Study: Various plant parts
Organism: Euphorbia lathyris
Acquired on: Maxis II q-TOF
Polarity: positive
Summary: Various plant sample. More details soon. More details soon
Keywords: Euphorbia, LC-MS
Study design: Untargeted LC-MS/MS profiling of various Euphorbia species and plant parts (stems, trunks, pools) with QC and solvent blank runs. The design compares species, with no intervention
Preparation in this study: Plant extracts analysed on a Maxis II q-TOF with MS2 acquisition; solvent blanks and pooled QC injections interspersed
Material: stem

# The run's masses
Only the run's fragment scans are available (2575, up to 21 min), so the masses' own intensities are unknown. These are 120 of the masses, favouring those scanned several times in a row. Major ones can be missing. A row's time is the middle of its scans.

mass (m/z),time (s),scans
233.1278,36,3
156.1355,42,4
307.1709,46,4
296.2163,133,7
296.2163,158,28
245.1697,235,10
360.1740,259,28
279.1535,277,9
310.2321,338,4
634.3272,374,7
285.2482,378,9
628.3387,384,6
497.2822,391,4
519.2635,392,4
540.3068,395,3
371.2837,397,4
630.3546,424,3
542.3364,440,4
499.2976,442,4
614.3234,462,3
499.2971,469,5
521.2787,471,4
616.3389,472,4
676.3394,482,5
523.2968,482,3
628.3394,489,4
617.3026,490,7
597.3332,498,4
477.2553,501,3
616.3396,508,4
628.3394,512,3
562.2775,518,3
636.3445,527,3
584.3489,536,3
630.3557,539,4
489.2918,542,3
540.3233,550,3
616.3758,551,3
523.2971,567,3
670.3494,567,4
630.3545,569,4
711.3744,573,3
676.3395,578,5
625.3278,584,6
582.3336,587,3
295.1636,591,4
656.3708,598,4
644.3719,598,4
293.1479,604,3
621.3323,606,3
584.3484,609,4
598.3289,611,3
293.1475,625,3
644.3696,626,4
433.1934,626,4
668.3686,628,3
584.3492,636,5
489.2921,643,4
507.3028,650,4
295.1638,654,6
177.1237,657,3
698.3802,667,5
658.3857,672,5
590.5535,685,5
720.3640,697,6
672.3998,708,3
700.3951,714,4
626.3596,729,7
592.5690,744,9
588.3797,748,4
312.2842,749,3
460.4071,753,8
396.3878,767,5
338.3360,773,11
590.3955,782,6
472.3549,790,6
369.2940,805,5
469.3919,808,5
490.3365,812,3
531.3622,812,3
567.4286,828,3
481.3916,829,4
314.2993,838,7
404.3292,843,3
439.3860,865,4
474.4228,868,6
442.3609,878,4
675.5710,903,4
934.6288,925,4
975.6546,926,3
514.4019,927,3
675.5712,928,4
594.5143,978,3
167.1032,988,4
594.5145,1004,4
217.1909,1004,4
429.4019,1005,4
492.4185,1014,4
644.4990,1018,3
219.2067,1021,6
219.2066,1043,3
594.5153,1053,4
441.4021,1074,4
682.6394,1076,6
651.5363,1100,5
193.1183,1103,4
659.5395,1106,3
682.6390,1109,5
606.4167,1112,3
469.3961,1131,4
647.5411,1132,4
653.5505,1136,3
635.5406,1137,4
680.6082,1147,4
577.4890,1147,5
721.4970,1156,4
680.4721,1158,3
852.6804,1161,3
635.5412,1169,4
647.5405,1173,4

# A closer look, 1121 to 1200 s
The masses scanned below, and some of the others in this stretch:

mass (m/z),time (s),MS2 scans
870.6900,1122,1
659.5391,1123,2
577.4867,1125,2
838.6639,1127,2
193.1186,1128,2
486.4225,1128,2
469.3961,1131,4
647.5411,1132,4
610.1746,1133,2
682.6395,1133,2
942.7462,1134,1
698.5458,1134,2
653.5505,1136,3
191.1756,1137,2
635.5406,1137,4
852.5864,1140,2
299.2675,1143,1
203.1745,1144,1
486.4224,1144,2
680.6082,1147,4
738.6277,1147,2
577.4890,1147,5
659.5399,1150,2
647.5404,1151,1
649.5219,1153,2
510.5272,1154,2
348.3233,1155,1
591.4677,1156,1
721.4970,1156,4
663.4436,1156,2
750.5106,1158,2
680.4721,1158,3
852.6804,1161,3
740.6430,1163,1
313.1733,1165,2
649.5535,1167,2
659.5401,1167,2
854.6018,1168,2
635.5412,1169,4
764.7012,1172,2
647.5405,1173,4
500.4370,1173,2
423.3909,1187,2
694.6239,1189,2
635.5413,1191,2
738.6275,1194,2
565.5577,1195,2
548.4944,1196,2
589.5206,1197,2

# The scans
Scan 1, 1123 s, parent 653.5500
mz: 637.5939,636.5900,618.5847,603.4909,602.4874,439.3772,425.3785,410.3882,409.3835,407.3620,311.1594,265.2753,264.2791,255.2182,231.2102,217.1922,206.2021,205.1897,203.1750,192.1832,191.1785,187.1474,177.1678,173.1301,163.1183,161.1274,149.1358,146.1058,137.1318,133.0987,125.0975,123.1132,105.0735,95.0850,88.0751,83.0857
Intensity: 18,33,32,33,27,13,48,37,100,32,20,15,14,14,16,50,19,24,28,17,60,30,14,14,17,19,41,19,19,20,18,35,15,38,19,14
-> Best ion formula, uncertain: C43H73O4+. Estimated probability 0.53.
Assigned peaks:
- 83.0857: C6H11+
- 95.0850: C7H11+
- 125.0975: C8H13O+
- 137.1318: C10H17+
- 173.1301: C13H17+
- 187.1474: C14H19+
- 191.1785: C14H23+
- 217.1922: C16H25+
- 231.2102: C17H27+
- 407.3620: C30H47+
- 409.3835: C30H49+
- 425.3785: C30H49O+
- 439.3772: C27H51O4+

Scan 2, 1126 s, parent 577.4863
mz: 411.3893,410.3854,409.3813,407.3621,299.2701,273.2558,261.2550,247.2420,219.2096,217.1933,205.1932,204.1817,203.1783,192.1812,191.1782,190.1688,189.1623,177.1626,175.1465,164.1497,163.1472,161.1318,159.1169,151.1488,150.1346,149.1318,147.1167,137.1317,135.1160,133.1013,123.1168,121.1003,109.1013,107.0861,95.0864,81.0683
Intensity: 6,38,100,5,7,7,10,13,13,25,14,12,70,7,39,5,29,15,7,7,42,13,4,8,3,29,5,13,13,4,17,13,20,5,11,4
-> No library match. No formula scored well. Small ions: 151.1488 C11H19+, 107.0861 C8H11+, 95.0864 C7H11+.

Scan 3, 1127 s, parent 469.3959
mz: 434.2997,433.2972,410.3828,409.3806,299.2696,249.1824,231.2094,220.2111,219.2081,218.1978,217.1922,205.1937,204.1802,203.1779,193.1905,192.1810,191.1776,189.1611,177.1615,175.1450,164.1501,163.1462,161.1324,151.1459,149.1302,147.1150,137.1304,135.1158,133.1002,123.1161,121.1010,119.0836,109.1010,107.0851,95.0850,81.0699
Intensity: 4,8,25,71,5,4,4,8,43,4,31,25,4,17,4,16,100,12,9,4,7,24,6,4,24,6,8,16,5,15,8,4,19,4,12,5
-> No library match. Ranked ion formulas (unconfirmed): C27H53N2O4+ 0.09.

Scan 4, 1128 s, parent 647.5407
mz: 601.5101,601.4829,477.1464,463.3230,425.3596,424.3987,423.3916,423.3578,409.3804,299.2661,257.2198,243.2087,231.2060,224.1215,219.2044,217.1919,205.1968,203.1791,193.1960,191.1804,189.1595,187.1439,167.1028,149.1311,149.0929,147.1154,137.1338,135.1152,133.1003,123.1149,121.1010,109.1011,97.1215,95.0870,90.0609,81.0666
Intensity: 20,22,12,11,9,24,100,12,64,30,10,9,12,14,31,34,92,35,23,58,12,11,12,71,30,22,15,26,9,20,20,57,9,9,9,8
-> Best ion formula, uncertain: C40H72NO5+. The selected precursor is its M+1 isotope peak. Estimated probability 0.64.

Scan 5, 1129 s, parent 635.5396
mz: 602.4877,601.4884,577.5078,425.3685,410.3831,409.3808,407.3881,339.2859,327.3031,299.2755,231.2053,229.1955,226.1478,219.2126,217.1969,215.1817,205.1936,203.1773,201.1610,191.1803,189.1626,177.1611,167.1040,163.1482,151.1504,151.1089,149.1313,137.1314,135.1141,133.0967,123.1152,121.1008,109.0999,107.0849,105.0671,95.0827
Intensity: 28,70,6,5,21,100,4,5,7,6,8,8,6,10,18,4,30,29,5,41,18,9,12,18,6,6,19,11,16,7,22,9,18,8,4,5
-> Best ion formula, uncertain: C43H71O3+. Estimated probability 0.56.
Assigned peaks:
- 107.0849: C8H11+
- 109.0999: C8H13+
- 121.1008: C9H13+
- 123.1152: C9H15+
- 137.1314: C10H17+
- 149.1313: C11H17+
- 163.1482: C12H19+
- 189.1626: C14H21+
- 191.1803: C14H23+
- 201.1610: C15H21+
- 203.1773: C15H23+
- 205.1936: C15H25+
- 217.1969: C16H25+
- 219.2126: C16H27+
- 229.1955: C17H25+
- 299.2755: C22H35+
- 327.3031: C24H39+
- 339.2859: C21H39O3+
- 407.3881: C27H51O2+
- 409.3808: C30H49+

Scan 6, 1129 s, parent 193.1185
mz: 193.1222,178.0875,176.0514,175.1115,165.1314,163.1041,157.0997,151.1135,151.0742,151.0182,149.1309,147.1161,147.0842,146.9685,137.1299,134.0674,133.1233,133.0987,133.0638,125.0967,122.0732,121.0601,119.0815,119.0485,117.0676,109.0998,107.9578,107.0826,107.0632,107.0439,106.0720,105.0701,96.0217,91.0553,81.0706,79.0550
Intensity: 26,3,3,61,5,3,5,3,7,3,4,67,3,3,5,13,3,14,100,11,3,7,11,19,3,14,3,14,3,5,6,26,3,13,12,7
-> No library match. No formula scored well. Mass differences fit C2H4O2 to 133.0987. Small ions: 81.0706 C6H9+.

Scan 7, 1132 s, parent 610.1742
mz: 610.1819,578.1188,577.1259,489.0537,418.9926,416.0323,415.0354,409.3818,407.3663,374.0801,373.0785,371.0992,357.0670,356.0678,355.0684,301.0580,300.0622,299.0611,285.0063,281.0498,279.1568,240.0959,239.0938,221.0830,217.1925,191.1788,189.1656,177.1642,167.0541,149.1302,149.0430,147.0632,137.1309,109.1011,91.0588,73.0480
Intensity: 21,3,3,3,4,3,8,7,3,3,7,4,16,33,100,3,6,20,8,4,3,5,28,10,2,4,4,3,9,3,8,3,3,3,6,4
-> Likely siloxane background ion. Estimated probability 0.95.

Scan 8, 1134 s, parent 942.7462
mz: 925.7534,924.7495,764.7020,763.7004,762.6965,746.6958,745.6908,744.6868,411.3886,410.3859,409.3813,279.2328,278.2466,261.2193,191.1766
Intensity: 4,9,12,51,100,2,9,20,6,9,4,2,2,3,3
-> A weak lead: HexCer 48:2;O5, C54H103NO11, [M+H]+. Estimated probability 0.72.
Assigned peaks:
- 409.3813: C30H49+
- 744.6868: C48H90NO4+
- 762.6965: C48H92NO5+
- 763.7004: C52H91O3+
- 924.7495: C54H102NO10+

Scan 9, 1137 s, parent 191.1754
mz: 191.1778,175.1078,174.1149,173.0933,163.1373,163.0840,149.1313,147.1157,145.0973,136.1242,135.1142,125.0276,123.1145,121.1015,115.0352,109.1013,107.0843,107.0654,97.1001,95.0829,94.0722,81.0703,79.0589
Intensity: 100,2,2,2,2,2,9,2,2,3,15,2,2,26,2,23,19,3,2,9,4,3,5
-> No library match. No formula scored well. Small ions: 97.1001 C7H13+.

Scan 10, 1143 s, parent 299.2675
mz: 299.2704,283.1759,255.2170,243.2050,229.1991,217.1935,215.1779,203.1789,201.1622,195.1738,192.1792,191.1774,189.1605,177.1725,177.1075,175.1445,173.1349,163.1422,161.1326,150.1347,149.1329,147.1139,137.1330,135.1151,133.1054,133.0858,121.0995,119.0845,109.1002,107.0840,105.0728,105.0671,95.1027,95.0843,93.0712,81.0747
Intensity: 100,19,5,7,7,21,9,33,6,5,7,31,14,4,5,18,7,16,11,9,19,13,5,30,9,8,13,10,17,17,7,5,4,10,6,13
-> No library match. Ranked ion formulas (unconfirmed): C17H35N2O2+ 0.30. Mass differences fit C4H8 to 243.2050. Small ions: 163.1422 C7H19N2O2+, 137.1330 C10H17+, 93.0712 C7H9+.

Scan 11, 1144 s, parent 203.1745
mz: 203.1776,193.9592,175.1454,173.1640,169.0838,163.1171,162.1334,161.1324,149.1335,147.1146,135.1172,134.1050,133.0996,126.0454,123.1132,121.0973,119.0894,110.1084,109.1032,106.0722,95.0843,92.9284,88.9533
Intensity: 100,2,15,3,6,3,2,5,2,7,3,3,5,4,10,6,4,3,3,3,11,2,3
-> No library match. No formula scored well. Mass differences fit CH2O to 173.1640.

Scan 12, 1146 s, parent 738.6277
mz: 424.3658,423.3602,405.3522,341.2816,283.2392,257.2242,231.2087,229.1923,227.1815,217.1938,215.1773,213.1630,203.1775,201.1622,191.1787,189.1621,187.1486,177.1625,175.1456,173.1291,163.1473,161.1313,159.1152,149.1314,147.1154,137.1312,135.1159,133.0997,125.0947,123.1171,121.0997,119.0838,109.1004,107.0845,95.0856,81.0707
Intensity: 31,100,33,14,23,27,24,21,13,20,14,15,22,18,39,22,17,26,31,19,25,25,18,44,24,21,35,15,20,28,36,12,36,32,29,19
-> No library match. No formula scored well. Small ions: 123.1171 C9H15+, 81.0707 C6H9+.

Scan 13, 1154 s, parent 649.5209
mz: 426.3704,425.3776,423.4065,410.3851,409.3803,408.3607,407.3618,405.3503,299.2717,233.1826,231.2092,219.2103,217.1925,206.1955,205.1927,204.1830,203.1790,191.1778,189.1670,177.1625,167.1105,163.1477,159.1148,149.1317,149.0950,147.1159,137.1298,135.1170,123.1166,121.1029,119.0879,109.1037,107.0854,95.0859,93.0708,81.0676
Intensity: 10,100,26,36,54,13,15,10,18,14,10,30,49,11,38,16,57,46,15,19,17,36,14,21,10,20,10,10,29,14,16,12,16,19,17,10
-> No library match. No formula scored well. Small ions: 95.0859 C7H11+, 93.0708 C7H9+.

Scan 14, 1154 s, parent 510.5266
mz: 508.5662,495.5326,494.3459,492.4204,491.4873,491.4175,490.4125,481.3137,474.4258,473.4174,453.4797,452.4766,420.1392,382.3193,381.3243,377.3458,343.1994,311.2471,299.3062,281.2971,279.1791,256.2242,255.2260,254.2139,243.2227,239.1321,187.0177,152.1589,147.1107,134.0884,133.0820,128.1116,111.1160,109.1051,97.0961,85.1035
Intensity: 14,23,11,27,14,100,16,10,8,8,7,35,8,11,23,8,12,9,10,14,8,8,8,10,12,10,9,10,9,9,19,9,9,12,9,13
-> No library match. No formula scored well. Small ions: 147.1107 C6H15N2O2+, 111.1160 C8H15+.

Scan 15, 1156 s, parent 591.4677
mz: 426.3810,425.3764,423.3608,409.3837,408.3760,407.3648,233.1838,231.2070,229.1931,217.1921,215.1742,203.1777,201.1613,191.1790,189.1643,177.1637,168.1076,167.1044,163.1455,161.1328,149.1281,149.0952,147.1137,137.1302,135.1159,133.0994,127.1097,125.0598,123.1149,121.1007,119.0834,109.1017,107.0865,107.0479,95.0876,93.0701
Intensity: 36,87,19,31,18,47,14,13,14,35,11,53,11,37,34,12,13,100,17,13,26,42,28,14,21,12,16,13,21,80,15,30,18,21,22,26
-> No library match. No formula scored well. Small ions: 109.1017 C8H13+, 107.0865 C8H11+.

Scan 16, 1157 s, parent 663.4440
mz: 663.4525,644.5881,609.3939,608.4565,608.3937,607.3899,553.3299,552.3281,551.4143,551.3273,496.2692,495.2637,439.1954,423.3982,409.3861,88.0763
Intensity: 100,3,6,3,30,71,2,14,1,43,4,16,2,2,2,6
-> Likely Tris(2,4-di-tert-butylphenyl)phosphate, CC(C)(C)c1ccc(OP(=O)(Oc2ccc(C(C)(C)C)cc2C(C)(C)C)Oc2ccc(C(C)(C)C)cc2C(C)(C)C)c(C(C)(C)C)c1 (C42H63O4P, [M+H]+). Estimated probability 0.88. Likely class: Organic phosphoric acids and derivatives.
Assigned peaks:
- 495.2637: C30H40O4P+
- 551.3273: C34H48O4P+
- 607.3899: C38H56O4P+
- 663.4525: precursor
Candidates for C42H63O4P [M+H]+, with the chance of each:
- Tris(2,4-di-tert-butylphenyl)phosphate, CC(C)(C)c1ccc(OP(=O)(Oc2ccc(C(C)(C)C)cc2C(C)(C)C)Oc2ccc(C(C)(C)C)cc2C(C)(C)C)c(C(C)(C)C)c1 (0.88)
- not listed (0.12)

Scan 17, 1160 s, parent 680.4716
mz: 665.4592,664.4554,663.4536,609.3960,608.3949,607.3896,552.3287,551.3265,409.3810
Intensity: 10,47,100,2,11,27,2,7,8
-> Comes out with scan 16, and together they fit one molecule, C42H63O4P, as [M+H]+ there and [M+NH4]+ here. So this ion is probably C42H67NO4P+.
Assigned peaks:
- 409.3810: C30H49+
- 551.3265: C34H48O4P+
- 607.3896: C38H56O4P+
- 663.4536: C42H64O4P+

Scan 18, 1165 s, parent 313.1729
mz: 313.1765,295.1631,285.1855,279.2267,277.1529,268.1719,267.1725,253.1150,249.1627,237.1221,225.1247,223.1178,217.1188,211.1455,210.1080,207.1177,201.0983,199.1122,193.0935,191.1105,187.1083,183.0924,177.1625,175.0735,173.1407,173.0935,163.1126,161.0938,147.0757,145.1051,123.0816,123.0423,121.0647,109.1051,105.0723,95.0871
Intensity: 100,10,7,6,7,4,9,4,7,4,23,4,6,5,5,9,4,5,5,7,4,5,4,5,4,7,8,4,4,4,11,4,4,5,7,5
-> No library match. Ranked ion formulas (unconfirmed): C15H25N2O5+ 0.11. Mass differences fit H2O to 295.1631, 2 H2O to 277.1529. Small ions: 95.0871 C7H11+.

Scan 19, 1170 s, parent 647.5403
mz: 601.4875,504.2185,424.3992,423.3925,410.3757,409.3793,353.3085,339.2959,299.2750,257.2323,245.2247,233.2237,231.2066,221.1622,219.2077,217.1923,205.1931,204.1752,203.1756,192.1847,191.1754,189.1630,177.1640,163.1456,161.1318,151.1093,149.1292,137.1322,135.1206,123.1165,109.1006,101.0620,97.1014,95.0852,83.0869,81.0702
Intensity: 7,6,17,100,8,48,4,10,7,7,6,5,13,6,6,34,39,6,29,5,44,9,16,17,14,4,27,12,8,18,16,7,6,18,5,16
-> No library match. No formula scored well. Small ions: 97.1014 C7H13+, 83.0869 C6H11+.

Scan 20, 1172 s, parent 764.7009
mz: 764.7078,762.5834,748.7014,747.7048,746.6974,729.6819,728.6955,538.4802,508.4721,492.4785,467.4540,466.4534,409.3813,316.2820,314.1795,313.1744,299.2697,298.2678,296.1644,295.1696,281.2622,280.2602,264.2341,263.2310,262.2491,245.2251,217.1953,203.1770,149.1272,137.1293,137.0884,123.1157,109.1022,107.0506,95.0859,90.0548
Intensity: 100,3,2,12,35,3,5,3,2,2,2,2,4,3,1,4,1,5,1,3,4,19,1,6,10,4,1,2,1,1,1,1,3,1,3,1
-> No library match. No formula scored well. Small ions: 109.1022 C8H13+, 95.0859 C7H11+.

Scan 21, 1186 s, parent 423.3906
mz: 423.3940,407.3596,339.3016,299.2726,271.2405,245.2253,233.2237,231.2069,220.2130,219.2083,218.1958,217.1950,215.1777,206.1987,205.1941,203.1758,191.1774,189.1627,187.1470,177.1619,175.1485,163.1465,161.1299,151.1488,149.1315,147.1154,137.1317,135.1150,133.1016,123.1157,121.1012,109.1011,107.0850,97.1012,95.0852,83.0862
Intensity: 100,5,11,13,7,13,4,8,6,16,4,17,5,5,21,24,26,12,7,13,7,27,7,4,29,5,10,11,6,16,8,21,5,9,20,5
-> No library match. Ranked ion formulas (unconfirmed): C26H51N2O2+ 0.20. Small ions: 151.1488 C11H19+, 97.1012 C7H13+, 83.0862 C6H11+.

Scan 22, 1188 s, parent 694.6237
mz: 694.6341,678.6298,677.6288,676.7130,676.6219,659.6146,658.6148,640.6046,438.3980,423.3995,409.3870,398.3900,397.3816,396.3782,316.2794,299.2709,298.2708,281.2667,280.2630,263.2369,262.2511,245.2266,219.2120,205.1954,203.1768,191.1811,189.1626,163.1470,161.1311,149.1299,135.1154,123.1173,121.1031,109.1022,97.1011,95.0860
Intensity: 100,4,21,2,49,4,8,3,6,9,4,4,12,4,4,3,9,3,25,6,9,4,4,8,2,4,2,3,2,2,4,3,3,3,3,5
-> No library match. No formula scored well. Small ions: 123.1173 C9H15+, 109.1022 C8H13+, 97.1011 C7H13+, 95.0860 C7H11+.

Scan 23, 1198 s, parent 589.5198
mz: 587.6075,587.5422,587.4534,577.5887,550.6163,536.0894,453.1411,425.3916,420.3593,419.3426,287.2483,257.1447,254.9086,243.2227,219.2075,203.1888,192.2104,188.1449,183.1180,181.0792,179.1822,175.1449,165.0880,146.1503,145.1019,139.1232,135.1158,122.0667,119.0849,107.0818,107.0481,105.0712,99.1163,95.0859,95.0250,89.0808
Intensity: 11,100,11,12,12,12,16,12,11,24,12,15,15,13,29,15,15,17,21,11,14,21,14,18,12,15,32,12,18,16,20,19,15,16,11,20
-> Best ion formula, uncertain: C38H69O4+. Much of the strong signal is not assigned to this ion.

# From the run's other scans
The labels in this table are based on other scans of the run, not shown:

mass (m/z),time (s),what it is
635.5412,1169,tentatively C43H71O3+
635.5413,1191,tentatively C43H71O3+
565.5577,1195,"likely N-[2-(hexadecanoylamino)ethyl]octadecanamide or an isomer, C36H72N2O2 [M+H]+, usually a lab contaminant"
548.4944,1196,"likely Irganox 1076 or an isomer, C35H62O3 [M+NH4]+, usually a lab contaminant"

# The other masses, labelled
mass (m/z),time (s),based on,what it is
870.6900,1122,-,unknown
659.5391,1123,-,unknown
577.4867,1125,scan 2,unknown
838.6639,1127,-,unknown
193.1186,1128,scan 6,unknown
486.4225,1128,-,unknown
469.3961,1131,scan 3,unknown
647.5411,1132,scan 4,perhaps an isotope peak of C40H72NO5+
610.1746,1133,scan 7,probably a siloxane background ion
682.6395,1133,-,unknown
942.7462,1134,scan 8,"tentatively HexCer 48:2;O5, C54H103NO11 [M+H]+"
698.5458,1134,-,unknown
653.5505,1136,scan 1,tentatively C43H73O4+
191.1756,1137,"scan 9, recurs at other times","unknown (perhaps background, or a peak's tail)"
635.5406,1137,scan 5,tentatively C43H71O3+
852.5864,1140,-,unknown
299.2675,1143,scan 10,unknown
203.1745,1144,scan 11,unknown
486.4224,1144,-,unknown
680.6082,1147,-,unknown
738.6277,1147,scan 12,unknown
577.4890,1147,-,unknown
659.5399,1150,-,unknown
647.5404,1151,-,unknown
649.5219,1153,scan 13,unknown
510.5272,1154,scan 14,unknown
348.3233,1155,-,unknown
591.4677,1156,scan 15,unknown
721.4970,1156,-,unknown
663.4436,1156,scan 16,"likely Tris(2,4-di-tert-butylphenyl)phosphate, C42H63O4P [M+H]+, usually a lab contaminant"
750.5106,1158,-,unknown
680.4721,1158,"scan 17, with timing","probably [M+NH4]+ of the molecule that gives 663.4436 (likely Tris(2,4-di-tert-butylphenyl)phosphate), usually a lab contaminant"
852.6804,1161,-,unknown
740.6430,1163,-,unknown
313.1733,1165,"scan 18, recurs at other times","unknown (perhaps background, or a peak's tail)"
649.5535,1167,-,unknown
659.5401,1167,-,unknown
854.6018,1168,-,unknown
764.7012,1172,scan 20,unknown
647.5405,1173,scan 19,unknown
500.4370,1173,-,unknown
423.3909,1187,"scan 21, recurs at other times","unknown (perhaps background, or a peak's tail)"
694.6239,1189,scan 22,unknown
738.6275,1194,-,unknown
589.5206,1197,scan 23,tentatively C38H69O4+ (the spectrum may be mixed)

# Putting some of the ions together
- At 1156 s, 2 masses probably come from one molecule, likely Tris(2,4-di-tert-butylphenyl)phosphate (C42H63O4P), usually a lab contaminant: 663.4436 [M+H]+ and 680.4721 [M+NH4]+.